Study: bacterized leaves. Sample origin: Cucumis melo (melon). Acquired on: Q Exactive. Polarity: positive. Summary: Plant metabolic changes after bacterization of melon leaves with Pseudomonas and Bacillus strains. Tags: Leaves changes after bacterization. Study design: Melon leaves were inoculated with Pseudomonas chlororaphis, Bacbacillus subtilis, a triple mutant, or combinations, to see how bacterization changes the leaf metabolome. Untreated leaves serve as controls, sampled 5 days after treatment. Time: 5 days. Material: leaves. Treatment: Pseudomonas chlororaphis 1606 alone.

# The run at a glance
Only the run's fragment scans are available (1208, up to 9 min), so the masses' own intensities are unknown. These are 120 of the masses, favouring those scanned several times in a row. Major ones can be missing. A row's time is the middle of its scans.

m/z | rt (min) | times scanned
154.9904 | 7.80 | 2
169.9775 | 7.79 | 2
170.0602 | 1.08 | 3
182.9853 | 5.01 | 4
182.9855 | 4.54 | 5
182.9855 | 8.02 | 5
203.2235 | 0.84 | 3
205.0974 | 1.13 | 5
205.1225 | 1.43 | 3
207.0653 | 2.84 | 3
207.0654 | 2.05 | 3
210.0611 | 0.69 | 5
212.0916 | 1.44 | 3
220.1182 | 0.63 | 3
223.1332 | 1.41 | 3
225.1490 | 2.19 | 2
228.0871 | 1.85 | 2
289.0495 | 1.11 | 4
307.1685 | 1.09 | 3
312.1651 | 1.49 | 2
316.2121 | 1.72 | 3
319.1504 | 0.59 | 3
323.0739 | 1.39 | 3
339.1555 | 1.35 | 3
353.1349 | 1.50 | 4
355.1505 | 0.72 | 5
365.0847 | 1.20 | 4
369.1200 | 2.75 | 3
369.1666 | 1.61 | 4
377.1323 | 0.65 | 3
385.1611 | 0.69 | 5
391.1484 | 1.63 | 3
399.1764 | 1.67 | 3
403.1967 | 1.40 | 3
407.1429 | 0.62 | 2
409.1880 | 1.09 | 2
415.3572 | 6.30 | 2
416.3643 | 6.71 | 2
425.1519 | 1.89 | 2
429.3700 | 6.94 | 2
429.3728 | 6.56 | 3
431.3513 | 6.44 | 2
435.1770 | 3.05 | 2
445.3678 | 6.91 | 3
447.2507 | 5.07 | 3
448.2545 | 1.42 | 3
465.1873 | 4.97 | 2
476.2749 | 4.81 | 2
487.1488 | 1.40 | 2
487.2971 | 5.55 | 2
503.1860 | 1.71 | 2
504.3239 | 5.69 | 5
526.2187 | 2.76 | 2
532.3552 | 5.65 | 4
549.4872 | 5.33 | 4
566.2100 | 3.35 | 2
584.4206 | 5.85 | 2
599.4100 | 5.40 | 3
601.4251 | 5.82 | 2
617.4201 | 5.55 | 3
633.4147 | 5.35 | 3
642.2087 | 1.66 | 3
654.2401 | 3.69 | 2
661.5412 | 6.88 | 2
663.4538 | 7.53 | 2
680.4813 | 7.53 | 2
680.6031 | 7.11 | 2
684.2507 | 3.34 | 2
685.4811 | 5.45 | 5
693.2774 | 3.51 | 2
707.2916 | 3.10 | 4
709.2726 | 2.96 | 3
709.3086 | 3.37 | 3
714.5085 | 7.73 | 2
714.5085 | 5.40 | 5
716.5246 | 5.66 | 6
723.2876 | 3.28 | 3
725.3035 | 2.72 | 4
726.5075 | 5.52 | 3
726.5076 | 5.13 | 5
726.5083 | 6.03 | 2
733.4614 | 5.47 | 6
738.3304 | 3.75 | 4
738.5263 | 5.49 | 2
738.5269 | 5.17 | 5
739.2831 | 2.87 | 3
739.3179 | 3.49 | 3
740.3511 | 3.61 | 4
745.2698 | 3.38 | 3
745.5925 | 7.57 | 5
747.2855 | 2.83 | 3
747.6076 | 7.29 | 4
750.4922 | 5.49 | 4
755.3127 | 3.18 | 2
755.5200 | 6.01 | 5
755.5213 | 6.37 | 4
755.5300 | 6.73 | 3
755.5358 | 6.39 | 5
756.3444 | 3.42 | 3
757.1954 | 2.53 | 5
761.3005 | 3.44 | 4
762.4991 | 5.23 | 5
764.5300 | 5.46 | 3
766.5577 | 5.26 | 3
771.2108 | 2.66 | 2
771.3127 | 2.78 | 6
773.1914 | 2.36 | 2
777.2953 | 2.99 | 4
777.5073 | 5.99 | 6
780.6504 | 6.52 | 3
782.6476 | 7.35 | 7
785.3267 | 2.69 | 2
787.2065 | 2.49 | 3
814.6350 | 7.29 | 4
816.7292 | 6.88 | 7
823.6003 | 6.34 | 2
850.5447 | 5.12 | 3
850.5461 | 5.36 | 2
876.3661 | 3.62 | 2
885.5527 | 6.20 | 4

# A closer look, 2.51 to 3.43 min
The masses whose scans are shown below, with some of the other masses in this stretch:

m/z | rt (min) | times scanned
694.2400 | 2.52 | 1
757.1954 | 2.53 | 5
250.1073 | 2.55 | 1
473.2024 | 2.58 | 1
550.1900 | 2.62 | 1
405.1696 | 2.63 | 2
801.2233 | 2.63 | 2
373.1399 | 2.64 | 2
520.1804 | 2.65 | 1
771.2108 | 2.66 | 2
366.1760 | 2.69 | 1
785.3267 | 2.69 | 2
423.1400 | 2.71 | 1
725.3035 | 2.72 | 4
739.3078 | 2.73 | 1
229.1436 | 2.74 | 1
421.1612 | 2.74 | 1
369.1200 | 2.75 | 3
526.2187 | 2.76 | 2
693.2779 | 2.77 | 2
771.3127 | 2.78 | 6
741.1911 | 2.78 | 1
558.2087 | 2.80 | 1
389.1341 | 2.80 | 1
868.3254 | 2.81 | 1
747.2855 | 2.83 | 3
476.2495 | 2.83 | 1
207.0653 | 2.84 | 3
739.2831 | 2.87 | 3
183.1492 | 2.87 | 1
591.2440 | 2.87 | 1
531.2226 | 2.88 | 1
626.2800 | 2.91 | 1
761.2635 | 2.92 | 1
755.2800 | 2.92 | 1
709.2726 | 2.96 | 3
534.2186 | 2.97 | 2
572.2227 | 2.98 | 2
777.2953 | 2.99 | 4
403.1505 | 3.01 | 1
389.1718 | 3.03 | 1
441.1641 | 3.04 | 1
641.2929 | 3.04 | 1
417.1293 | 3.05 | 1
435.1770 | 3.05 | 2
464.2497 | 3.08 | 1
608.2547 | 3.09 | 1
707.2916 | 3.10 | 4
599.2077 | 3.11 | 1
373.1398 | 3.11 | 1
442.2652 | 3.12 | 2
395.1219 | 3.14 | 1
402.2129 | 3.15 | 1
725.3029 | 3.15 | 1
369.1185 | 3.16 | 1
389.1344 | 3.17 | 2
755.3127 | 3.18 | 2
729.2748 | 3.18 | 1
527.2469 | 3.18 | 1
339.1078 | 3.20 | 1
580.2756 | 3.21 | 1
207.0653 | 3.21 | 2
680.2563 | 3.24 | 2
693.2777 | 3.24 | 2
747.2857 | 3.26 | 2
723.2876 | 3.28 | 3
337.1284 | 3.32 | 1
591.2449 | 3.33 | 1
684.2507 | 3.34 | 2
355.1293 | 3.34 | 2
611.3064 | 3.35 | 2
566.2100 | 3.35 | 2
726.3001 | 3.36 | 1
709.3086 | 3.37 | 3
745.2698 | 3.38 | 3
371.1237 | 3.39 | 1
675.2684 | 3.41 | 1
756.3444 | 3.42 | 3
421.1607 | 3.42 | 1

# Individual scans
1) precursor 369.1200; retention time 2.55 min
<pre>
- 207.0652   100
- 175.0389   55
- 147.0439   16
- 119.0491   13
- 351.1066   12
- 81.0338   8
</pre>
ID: Ion formula C17H21O9+; adduct and structure open. Estimated probability 1.00.
Peak assignments: 81.0338: C5H5O+ | 119.0491: C8H7O+ | 147.0439: C9H7O2+ | 175.0389: C10H7O3+ | 207.0652: C11H11O4+ | 351.1066: C17H19O8+ loss of H2O

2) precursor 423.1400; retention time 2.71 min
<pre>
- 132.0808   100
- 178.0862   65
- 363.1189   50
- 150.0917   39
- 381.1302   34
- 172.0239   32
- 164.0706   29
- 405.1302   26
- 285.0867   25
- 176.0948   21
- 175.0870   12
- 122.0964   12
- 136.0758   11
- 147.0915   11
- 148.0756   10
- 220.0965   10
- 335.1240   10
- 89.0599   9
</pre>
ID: Best formula C19H22N2O9 as [M+H]+; not identified further.
Peak assignments: 89.0599: C4H9O2+ | 122.0964: C8H12N+ | 132.0808: C9H10N+ | 136.0758: C8H10NO+ | 147.0915: C9H11N2+ | 148.0756: C9H10NO+ | 150.0917: C9H12NO+ | 164.0706: C9H10NO2+ | 172.0239: C6H6NO5+ | 175.0870: C10H11N2O+ | 176.0948: C10H12N2O+• | 178.0862: C10H12NO2+ | 220.0965: C12H14NO3+ | 285.0867: C15H13N2O4+ | 335.1240: C16H19N2O6+ loss of C3H4O3 | 363.1189: C17H19N2O7+ loss of C2H4O2 | 381.1302: C17H21N2O8+ loss of C2H2O | 405.1302: C19H21N2O8+ loss of H2O

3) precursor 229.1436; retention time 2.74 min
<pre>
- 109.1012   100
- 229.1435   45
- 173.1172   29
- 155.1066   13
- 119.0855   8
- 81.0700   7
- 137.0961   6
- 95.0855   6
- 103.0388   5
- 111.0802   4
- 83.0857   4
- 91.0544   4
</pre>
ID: C12H21O4+; most likely C12H20O4 as [M+H]+. No structure assigned. Estimated probability 0.92.
Peak assignments: 81.0700: C6H9+ | 83.0857: C6H11+ | 91.0544: C7H7+ | 95.0855: C7H11+ | 103.0388: C4H7O3+ | 109.1012: C8H13+ | 111.0802: C7H11O+ | 119.0855: C9H11+ | 137.0961: C9H13O+ loss of C3H8O3 | 155.1066: C9H15O2+ loss of C3H6O2 | 173.1172: C9H17O3+ loss of C3H4O | 229.1435: C12H21O4+ precursor

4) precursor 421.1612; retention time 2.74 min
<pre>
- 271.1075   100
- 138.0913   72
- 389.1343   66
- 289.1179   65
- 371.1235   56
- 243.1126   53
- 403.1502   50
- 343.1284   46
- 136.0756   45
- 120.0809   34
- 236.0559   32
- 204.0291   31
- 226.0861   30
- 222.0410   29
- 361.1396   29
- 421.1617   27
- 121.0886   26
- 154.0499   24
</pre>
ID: C20H25N2O8+; most likely C20H24N2O8 as [M+H]+. No structure assigned. Estimated probability 0.87.
Peak assignments: 120.0809: C8H10N+ | 121.0886: C8H11N+• | 136.0756: C8H10NO+ | 138.0913: C8H12NO+ | 154.0499: C7H8NO3+ | 204.0291: C10H6NO4+ | 226.0861: C14H12NO2+ | 236.0559: C11H10NO5+ | 243.1126: C14H15N2O2+ | 271.1075: C15H15N2O3+ | 289.1179: C15H17N2O4+ | 343.1284: C18H19N2O5+ loss of C2H6O3 | 361.1396: C18H21N2O6+ loss of C2H4O2 | 371.1235: C19H19N2O6+ | 389.1343: C19H21N2O7+ loss of CH4O | 403.1502: C20H23N2O7+ loss of H2O | 421.1617: C20H25N2O8+ precursor

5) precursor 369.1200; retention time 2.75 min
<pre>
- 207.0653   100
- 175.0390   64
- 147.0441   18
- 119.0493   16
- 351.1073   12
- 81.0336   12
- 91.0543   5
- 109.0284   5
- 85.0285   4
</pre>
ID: Ion formula C17H21O9+; adduct and structure open. Estimated probability 1.00. Class: Cinnamic acids and derivatives.
Peak assignments: 81.0336: C5H5O+ | 91.0543: C7H7+ | 109.0284: C6H5O2+ | 119.0493: C8H7O+ | 147.0441: C9H7O2+ | 175.0390: C10H7O3+ | 207.0653: C11H11O4+ | 351.1073: C17H19O8+ loss of H2O

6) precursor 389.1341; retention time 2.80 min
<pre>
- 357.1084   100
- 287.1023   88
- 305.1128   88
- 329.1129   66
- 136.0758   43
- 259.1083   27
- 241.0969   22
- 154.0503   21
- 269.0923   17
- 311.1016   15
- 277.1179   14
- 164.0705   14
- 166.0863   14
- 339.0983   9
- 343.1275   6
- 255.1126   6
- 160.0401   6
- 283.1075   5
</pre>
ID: Ion formula C19H21N2O7+; adduct and structure open. Estimated probability 0.99.
Peak assignments: 136.0758: C8H10NO+ | 154.0503: C7H8NO3+ | 160.0401: C9H6NO2+ | 164.0705: C9H10NO2+ | 166.0863: C9H12NO2+ | 241.0969: C14H13N2O2+ | 255.1126: C15H15N2O2+ | 259.1083: C14H15N2O3+ | 269.0923: C15H13N2O3+ | 277.1179: C14H17N2O4+ | 283.1075: C16H15N2O3+ | 287.1023: C15H15N2O4+ | 305.1128: C15H17N2O5+ loss of C4H4O2 | 311.1016: C17H15N2O4+ loss of C2H6O3 | 329.1129: C17H17N2O5+ loss of C2H4O2 | 339.0983: C18H15N2O5+ | 357.1084: C18H17N2O6+ loss of CH4O

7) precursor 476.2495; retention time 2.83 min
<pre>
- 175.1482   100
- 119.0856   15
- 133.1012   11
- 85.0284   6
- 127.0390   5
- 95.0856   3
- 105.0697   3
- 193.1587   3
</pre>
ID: C22H38NO10+; most likely C22H34O10 as [M+NH4]+. No structure assigned. Estimated probability 0.95.
Peak assignments: 85.0284: C4H5O2+ | 119.0856: C9H11+ | 127.0390: C6H7O3+ | 133.1012: C10H13+ | 175.1482: C13H19+
Possible structures for C22H34O10 [M+NH4]+ (probability): CC1=CC(=O)CC(C)(C)C1CCC(C)OC1OC(COC(=O)CC(=O)O)C(O)C(O)C1O: 0.26 | something else: 0.74

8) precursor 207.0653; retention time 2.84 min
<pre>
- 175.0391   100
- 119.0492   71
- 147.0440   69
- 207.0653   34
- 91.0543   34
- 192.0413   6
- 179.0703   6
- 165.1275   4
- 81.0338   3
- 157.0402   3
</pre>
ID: Ion formula C11H11O4+; adduct and structure open. Estimated probability 1.00.
Peak assignments: 91.0543: C7H7+ | 119.0492: C8H7O+ loss of C3H4O3 | 147.0440: C9H7O2+ loss of C2H4O2 | 175.0391: C10H7O3+ loss of CH4O | 179.0703: C10H11O3+ loss of CO | 207.0653: C11H11O4+ precursor

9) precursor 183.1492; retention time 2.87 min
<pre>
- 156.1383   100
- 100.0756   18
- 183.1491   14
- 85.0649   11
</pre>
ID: C10H19N2O+; most likely C10H18N2O as [M+H]+. No structure assigned. Estimated probability 0.99.
Peak assignments: 85.0649: C5H9O+ loss of C5H10N2 | 100.0756: C5H10NO+ loss of C5H9N | 156.1383: C9H18NO+ loss of HCN | 183.1491: C10H19N2O+ precursor

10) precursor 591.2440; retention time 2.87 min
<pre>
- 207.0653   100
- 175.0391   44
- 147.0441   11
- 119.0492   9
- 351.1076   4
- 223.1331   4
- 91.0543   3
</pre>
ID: Ion formula C30H39O12+; adduct and structure open. Estimated probability 1.00.
Peak assignments: 119.0492: C8H7O+ | 147.0441: C9H7O2+ | 175.0391: C10H7O3+ | 207.0653: C11H11O4+ | 223.1331: C13H19O3+ | 351.1076: C17H19O8+

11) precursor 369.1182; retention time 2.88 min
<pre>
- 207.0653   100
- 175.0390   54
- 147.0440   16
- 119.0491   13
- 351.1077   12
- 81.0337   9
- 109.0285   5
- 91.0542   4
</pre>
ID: Ion formula C17H21O9+; adduct and structure open. Estimated probability 1.00. Class: Cinnamic acids and derivatives.
Peak assignments: 81.0337: C5H5O+ | 109.0285: C6H5O2+ | 119.0491: C8H7O+ | 147.0440: C9H7O2+ | 175.0390: C10H7O3+ | 207.0653: C11H11O4+ | 351.1077: C17H19O8+ loss of H2O

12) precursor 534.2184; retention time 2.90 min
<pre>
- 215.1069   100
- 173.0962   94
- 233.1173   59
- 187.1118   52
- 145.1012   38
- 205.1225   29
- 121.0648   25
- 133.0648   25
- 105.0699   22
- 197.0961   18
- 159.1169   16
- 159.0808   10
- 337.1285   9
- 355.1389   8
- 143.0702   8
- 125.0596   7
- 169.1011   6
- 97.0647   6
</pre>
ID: C23H36NO13+; most likely C23H32O13 as [M+NH4]+. No structure assigned. Estimated probability 1.00.
Peak assignments: 97.0647: C6H9O+ | 105.0699: C8H9+ | 121.0648: C8H9O+ | 125.0596: C7H9O2+ | 133.0648: C9H9O+ | 143.0702: C7H11O3+ | 145.1012: C11H13+ | 159.0808: C11H11O+ | 159.1169: C12H15+ | 169.1011: C13H13+ | 173.0962: C12H13O+ | 187.1118: C13H15O+ | 197.0961: C14H13O+ | 205.1225: C13H17O2+ | 215.1069: C14H15O2+ | 233.1173: C14H17O3+ | 337.1285: C17H21O7+ | 355.1389: C17H23O8+

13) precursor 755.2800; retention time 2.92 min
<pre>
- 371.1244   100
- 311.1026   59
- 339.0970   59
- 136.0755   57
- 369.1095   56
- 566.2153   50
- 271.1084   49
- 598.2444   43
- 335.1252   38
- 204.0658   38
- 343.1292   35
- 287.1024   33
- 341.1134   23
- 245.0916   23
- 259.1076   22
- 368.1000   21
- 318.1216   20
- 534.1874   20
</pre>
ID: Fragments with one fitting formula: 136.0755 C8H10NO+. Often a marker: 136.0755 (tyrosine immonium); isomers are possible. No formula scored well. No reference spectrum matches.

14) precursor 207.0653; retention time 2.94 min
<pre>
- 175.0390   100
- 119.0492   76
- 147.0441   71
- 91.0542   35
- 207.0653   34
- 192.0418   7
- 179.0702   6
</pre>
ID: Ion formula C11H11O4+; adduct and structure open. Estimated probability 1.00.
Peak assignments: 91.0542: C7H7+ | 119.0492: C8H7O+ loss of C3H4O3 | 147.0441: C9H7O2+ loss of C2H4O2 | 175.0390: C10H7O3+ loss of CH4O | 179.0702: C10H11O3+ loss of CO | 207.0653: C11H11O4+ precursor

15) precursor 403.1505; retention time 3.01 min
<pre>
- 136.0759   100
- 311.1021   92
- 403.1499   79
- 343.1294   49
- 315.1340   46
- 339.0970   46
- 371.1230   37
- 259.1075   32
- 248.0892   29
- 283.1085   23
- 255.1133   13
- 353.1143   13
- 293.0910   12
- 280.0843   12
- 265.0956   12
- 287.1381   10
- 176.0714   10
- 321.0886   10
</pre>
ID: C20H23N2O7+; most likely C20H22N2O7 as [M+H]+. No structure assigned. Estimated probability 0.81.
Peak assignments: 136.0759: C8H10NO+ | 176.0714: C10H10NO2+ | 255.1133: C15H15N2O2+ | 259.1075: C14H15N2O3+ | 280.0843: C16H12N2O3+• | 283.1085: C16H15N2O3+ | 287.1381: C16H19N2O3+ | 311.1021: C17H15N2O4+ loss of C3H8O3 | 315.1340: C17H19N2O4+ loss of C3H4O3 | 339.0970: C18H15N2O5+ | 343.1294: C18H19N2O5+ loss of C2H4O2 | 353.1143: C19H17N2O5+ | 371.1230: C19H19N2O6+ loss of CH4O | 403.1499: C20H23N2O7+ precursor

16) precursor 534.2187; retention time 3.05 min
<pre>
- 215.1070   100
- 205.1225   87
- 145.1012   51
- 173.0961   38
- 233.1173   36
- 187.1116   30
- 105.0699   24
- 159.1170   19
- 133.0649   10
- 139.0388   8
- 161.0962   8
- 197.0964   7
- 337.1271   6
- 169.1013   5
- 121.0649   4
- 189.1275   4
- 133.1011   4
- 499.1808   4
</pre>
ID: C23H36NO13+; most likely C23H32O13 as [M+NH4]+. No structure assigned. Estimated probability 0.98.
Peak assignments: 105.0699: C8H9+ | 121.0649: C8H9O+ | 133.0649: C9H9O+ | 133.1011: C10H13+ | 139.0388: C7H7O3+ | 145.1012: C11H13+ | 159.1170: C12H15+ | 161.0962: C11H13O+ | 169.1013: C13H13+ | 173.0961: C12H13O+ | 187.1116: C13H15O+ | 189.1275: C13H17O+ | 197.0964: C14H13O+ | 205.1225: C13H17O2+ | 215.1070: C14H15O2+ | 233.1173: C14H17O3+ | 337.1271: C17H21O7+

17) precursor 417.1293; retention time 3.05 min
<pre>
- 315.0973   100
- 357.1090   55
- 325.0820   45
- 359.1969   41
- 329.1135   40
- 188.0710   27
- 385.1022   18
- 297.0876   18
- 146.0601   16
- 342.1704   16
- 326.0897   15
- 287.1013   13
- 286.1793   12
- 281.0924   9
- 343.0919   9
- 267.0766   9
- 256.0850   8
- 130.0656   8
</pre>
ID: C20H21N2O8+; most likely C20H20N2O8 as [M+H]+. No structure assigned. Estimated probability 0.92.
Peak assignments: 130.0656: C9H8N+ | 146.0601: C9H8NO+ | 188.0710: C11H10NO2+ | 267.0766: C15H11N2O3+ | 281.0924: C16H13N2O3+ | 297.0876: C16H13N2O4+ | 315.0973: C16H15N2O5+ | 325.0820: C17H13N2O5+ loss of C3H8O3 | 326.0897: C17H14N2O5+• | 329.1135: C17H17N2O5+ loss of C3H4O3 | 343.0919: C17H15N2O6+ loss of C3H6O2 | 357.1090: C18H17N2O6+ loss of C2H4O2 | 385.1022: C19H17N2O7+ loss of CH4O

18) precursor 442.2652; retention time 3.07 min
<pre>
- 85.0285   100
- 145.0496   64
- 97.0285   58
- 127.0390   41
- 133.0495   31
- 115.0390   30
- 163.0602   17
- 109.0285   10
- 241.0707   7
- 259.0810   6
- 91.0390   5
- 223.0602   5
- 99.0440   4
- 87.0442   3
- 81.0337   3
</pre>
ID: C19H36O10, seen as [M+NH4]+. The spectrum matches 2-octoxy-6-[[(2S,3R,4S,5R)-3,4,5-trihydroxyoxan-2-yl]oxymethyl]oxane-3,4,5-triol, OC1C(O)COC(OCC2OC(OCCCCCCCC)C(O)C(O)C2O)C1O (MSI level 2). No standard was run, so an isomer is possible.
Peak assignments: 85.0285: C4H5O2+ | 87.0442: C4H7O2+ | 91.0390: C3H7O3+ | 97.0285: C5H5O2+ | 99.0440: C5H7O2+ | 109.0285: C6H5O2+ | 115.0390: C5H7O3+ | 127.0390: C6H7O3+ | 133.0495: C5H9O4+ | 145.0496: C6H9O4+ | 163.0602: C6H11O5+ | 223.0602: C11H11O5+ | 241.0707: C11H13O6+

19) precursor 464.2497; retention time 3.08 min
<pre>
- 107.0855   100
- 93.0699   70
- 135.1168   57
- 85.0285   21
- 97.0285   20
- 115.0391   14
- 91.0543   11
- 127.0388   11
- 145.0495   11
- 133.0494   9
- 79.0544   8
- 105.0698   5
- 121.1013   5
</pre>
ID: [M+NH4]+ of C21H34O10; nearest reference CC1(C)C2CC=C(COC3OC(COC4OCC(O)(CO)C4O)C(O)C(O)C3O)C1C2, or a close isomer.
Peak assignments: 79.0544: C6H7+ | 85.0285: C4H5O2+ | 91.0543: C7H7+ | 93.0699: C7H9+ | 97.0285: C5H5O2+ | 105.0698: C8H9+ | 107.0855: C8H11+ | 115.0391: C5H7O3+ | 127.0388: C6H7O3+ | 133.0494: C5H9O4+ | 135.1168: C10H15+ | 145.0495: C6H9O4+

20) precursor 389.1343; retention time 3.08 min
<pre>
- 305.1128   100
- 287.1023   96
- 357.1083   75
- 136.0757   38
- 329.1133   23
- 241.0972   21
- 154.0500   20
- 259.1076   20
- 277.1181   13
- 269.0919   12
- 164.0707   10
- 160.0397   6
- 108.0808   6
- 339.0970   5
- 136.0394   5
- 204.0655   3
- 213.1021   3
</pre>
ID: C19H21N2O7+; most likely C19H20N2O7 as [M+H]+. No structure assigned. Estimated probability 0.96.
Peak assignments: 108.0808: C7H10N+ | 136.0394: C7H6NO2+ | 136.0757: C8H10NO+ | 154.0500: C7H8NO3+ | 160.0397: C9H6NO2+ | 164.0707: C9H10NO2+ | 241.0972: C14H13N2O2+ | 259.1076: C14H15N2O3+ | 269.0919: C15H13N2O3+ | 277.1181: C14H17N2O4+ | 287.1023: C15H15N2O4+ | 305.1128: C15H17N2O5+ loss of C4H4O2 | 329.1133: C17H17N2O5+ loss of C2H4O2 | 339.0970: C18H15N2O5+ | 357.1083: C18H17N2O6+ loss of CH4O

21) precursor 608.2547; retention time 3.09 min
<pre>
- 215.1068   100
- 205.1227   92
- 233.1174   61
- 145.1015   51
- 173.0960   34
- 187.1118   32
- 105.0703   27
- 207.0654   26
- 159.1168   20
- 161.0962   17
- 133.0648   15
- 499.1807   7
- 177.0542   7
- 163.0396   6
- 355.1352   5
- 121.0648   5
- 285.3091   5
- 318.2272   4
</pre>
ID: Tentative composition C26H42NO15+. Estimated probability 0.68.
Peak assignments: 105.0703: C8H9+ | 121.0648: C8H9O+ | 133.0648: C9H9O+ | 145.1015: C11H13+ | 159.1168: C12H15+ | 161.0962: C11H13O+ | 163.0396: C9H7O3+ | 173.0960: C12H13O+ | 177.0542: C10H9O3+ | 187.1118: C13H15O+ | 205.1227: C13H17O2+ | 207.0654: C11H11O4+ | 215.1068: C14H15O2+ | 233.1174: C14H17O3+ | 318.2272: C16H32NO5+ | 499.1807: C23H31O12+

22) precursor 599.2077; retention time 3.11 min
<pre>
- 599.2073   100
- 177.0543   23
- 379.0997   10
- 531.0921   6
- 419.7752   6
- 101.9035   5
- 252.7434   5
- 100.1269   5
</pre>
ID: Tentative composition C29H36NaO12+. Another ion of the same compound would help confirm this. Estimated probability 0.83.
Peak assignments: 177.0543: C10H9O3+ | 379.0997: C16H20NaO9+ | 599.2073: C29H36NaO12+ precursor

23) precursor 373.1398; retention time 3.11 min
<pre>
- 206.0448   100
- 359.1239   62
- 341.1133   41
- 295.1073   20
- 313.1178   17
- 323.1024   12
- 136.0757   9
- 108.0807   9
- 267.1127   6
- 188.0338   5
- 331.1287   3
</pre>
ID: C19H21N2O6+; most likely C19H20N2O6 as [M+H]+. No structure assigned. Estimated probability 0.86.
Peak assignments: 108.0807: C7H10N+ | 136.0757: C8H10NO+ | 188.0338: C10H6NO3+ | 206.0448: C10H8NO4+ | 267.1127: C16H15N2O2+ | 295.1073: C17H15N2O3+ loss of C2H6O3 | 313.1178: C17H17N2O4+ loss of C2H4O2 | 323.1024: C18H15N2O4+ | 341.1133: C18H17N2O5+ loss of CH4O | 359.1239: C18H19N2O6+ loss of CH2

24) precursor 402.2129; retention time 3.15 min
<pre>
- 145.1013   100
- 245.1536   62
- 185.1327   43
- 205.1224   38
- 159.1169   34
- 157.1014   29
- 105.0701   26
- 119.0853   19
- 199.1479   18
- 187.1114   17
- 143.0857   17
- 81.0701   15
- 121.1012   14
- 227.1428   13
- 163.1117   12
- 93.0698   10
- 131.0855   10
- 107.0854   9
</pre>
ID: C19H32NO8+; most likely C19H28O8 as [M+NH4]+. No structure assigned. Estimated probability 0.97.
Peak assignments: 81.0701: C6H9+ | 93.0698: C7H9+ | 105.0701: C8H9+ | 107.0854: C8H11+ | 119.0853: C9H11+ | 121.1012: C9H13+ | 131.0855: C10H11+ | 143.0857: C11H11+ | 145.1013: C11H13+ | 157.1014: C12H13+ | 159.1169: C12H15+ | 163.1117: C11H15O+ | 185.1327: C14H17+ | 187.1114: C13H15O+ | 199.1479: C15H19+ | 205.1224: C13H17O2+ | 227.1428: C16H19O+ | 245.1536: C16H21O2+

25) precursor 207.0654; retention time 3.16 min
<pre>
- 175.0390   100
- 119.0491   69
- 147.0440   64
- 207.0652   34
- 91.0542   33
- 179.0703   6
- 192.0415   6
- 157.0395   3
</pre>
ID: Ion formula C11H11O4+; adduct and structure open. Estimated probability 1.00. Class: Cinnamic acids and derivatives.
Peak assignments: 91.0542: C7H7+ | 119.0491: C8H7O+ loss of C3H4O3 | 147.0440: C9H7O2+ loss of C2H4O2 | 175.0390: C10H7O3+ loss of CH4O | 179.0703: C10H11O3+ loss of CO | 207.0652: C11H11O4+ precursor

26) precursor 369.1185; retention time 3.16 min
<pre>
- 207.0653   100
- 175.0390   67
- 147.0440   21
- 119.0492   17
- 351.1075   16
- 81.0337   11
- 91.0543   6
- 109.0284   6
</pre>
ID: Ion formula C17H21O9+; adduct and structure open. Estimated probability 1.00. Class: Cinnamic acids and derivatives.
Peak assignments: 81.0337: C5H5O+ | 91.0543: C7H7+ | 109.0284: C6H5O2+ | 119.0492: C8H7O+ | 147.0440: C9H7O2+ | 175.0390: C10H7O3+ | 207.0653: C11H11O4+ | 351.1075: C17H19O8+ loss of H2O

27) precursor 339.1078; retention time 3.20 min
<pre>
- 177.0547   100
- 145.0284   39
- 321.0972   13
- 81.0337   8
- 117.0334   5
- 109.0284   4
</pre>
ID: Ion formula C16H19O8+; adduct and structure open. Estimated probability 1.00. Class: Cinnamic acids and derivatives.
Peak assignments: 81.0337: C5H5O+ | 117.0334: C8H5O+ | 145.0284: C9H5O2+ | 177.0547: C10H9O3+ | 321.0972: C16H17O7+ loss of H2O

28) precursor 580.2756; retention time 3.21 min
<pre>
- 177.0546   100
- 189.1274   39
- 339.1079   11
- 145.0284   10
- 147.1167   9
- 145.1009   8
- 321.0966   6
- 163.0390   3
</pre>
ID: C29H42NO11+; most likely C29H38O11 as [M+NH4]+. No structure assigned. Estimated probability 0.99.
Peak assignments: 145.0284: C9H5O2+ | 145.1009: C11H13+ | 147.1167: C11H15+ | 177.0546: C10H9O3+ | 189.1274: C13H17O+ | 321.0966: C16H17O7+ | 339.1079: C16H19O8+

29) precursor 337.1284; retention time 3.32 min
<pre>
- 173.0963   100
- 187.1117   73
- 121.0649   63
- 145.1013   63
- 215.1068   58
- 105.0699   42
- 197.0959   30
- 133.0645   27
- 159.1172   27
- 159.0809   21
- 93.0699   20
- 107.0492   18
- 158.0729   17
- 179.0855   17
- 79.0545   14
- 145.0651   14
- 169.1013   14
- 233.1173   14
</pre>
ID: Ion formula C17H21O7+; adduct and structure open. Estimated probability 1.00.
Peak assignments: 79.0545: C6H7+ | 93.0699: C7H9+ | 105.0699: C8H9+ | 107.0492: C7H7O+ | 121.0649: C8H9O+ | 133.0645: C9H9O+ | 145.0651: C10H9O+ | 145.1013: C11H13+ | 158.0729: C11H10O+• | 159.0809: C11H11O+ | 159.1172: C12H15+ | 169.1013: C13H13+ | 173.0963: C12H13O+ | 179.0855: C14H11+ | 187.1117: C13H15O+ | 197.0959: C14H13O+ | 215.1068: C14H15O2+ | 233.1173: C14H17O3+

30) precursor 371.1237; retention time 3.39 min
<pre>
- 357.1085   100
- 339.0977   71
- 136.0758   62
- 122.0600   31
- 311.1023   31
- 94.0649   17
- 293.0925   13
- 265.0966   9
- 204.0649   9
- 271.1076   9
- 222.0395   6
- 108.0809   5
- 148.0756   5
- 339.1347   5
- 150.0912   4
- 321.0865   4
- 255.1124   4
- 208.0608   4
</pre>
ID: Tentative composition C19H19N2O6+. Estimated probability 0.81.
Peak assignments: 94.0649: C6H8N+ | 108.0809: C7H10N+ | 122.0600: C7H8NO+ | 136.0758: C8H10NO+ | 148.0756: C9H10NO+ | 150.0912: C9H12NO+ | 204.0649: C11H10NO3+ | 222.0395: C10H8NO5+ | 265.0966: C16H13N2O2+ | 271.1076: C15H15N2O3+ | 293.0925: C17H13N2O3+ loss of C2H6O3 | 311.1023: C17H15N2O4+ loss of C2H4O2 | 339.0977: C18H15N2O5+ loss of CH4O | 357.1085: C18H17N2O6+ loss of CH2

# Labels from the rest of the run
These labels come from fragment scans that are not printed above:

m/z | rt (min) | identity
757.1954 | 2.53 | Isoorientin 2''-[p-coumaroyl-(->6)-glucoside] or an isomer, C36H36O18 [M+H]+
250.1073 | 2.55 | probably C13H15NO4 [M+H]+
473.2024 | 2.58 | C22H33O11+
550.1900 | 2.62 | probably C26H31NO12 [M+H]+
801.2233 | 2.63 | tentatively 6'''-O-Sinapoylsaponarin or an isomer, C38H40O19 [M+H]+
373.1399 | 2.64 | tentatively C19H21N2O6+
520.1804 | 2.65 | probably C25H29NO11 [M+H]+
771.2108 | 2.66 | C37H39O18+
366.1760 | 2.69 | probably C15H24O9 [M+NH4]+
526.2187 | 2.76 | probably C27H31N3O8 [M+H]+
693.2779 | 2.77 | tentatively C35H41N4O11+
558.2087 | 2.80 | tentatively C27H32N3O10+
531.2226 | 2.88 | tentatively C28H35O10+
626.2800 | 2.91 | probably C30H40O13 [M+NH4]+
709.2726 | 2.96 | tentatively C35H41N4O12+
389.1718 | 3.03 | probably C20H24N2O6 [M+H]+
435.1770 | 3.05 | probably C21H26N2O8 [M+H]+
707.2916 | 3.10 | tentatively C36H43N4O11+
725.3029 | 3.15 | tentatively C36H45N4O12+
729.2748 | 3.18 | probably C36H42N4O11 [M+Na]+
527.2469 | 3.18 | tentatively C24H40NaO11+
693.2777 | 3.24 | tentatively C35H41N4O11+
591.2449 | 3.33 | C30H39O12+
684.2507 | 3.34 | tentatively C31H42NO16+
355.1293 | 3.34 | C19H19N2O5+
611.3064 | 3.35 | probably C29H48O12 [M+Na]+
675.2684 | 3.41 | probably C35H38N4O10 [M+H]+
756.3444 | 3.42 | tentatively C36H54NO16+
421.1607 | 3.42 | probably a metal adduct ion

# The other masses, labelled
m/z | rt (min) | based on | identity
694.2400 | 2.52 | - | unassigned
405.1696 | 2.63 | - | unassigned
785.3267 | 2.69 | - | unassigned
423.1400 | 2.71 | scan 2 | probably C19H22N2O9 [M+H]+
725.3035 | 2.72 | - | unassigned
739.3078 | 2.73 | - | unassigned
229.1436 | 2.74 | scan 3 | probably C12H20O4 [M+H]+
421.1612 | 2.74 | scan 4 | probably C20H24N2O8 [M+H]+
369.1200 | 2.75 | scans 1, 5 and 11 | C17H21O9+
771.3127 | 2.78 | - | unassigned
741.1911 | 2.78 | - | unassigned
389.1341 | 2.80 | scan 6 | C19H21N2O7+
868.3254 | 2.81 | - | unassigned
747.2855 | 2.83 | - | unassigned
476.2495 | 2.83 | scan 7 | probably C22H34O10 [M+NH4]+
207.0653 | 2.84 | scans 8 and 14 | C11H11O4+
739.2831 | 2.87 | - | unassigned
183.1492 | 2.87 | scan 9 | probably C10H18N2O [M+H]+
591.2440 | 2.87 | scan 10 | C30H39O12+
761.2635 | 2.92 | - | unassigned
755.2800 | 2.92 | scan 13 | unassigned
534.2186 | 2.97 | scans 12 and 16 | probably C23H32O13 [M+NH4]+
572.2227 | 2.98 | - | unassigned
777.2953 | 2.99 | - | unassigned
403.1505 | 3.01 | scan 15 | probably C20H22N2O7 [M+H]+
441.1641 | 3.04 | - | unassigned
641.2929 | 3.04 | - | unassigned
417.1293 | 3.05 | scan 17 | probably C20H20N2O8 [M+H]+
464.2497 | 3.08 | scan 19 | tentatively CC1(C)C2CC=C(COC3OC(COC4OCC(O)(CO)C4O)C(O)C(O)C3O)C1C2 or an isomer, C21H34O10 [M+NH4]+
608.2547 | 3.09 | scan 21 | tentatively C26H42NO15+
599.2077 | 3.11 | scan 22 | tentatively C29H36NaO12+
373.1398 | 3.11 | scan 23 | probably C19H20N2O6 [M+H]+
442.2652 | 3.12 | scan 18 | putatively 2-octoxy-6-[[(2S,3R,4S,5R)-3,4,5-trihydroxyoxan-2-yl]oxymethyl]oxane-3,4,5-triol or an isomer, C19H36O10 [M+NH4]+
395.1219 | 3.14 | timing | probably [M+Na]+ of the molecule that gives 373.1398 (C19H20N2O6)
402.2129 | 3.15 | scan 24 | probably C19H28O8 [M+NH4]+
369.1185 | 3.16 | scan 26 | C17H21O9+
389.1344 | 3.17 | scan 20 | probably C19H20N2O7 [M+H]+
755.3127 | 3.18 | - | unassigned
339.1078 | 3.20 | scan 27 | C16H19O8+
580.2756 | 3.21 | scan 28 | probably C29H38O11 [M+NH4]+
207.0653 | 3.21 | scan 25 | C11H11O4+
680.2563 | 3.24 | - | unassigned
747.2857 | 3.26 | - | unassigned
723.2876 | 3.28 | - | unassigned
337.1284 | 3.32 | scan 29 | C17H21O7+
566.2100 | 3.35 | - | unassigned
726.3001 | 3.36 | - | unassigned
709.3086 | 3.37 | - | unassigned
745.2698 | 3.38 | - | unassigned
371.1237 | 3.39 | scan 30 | tentatively C19H19N2O6+

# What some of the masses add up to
- At 3.11 min, 2 masses probably come from one molecule, C19H20N2O6: 373.1398 [M+H]+ and 395.1219 [M+Na]+.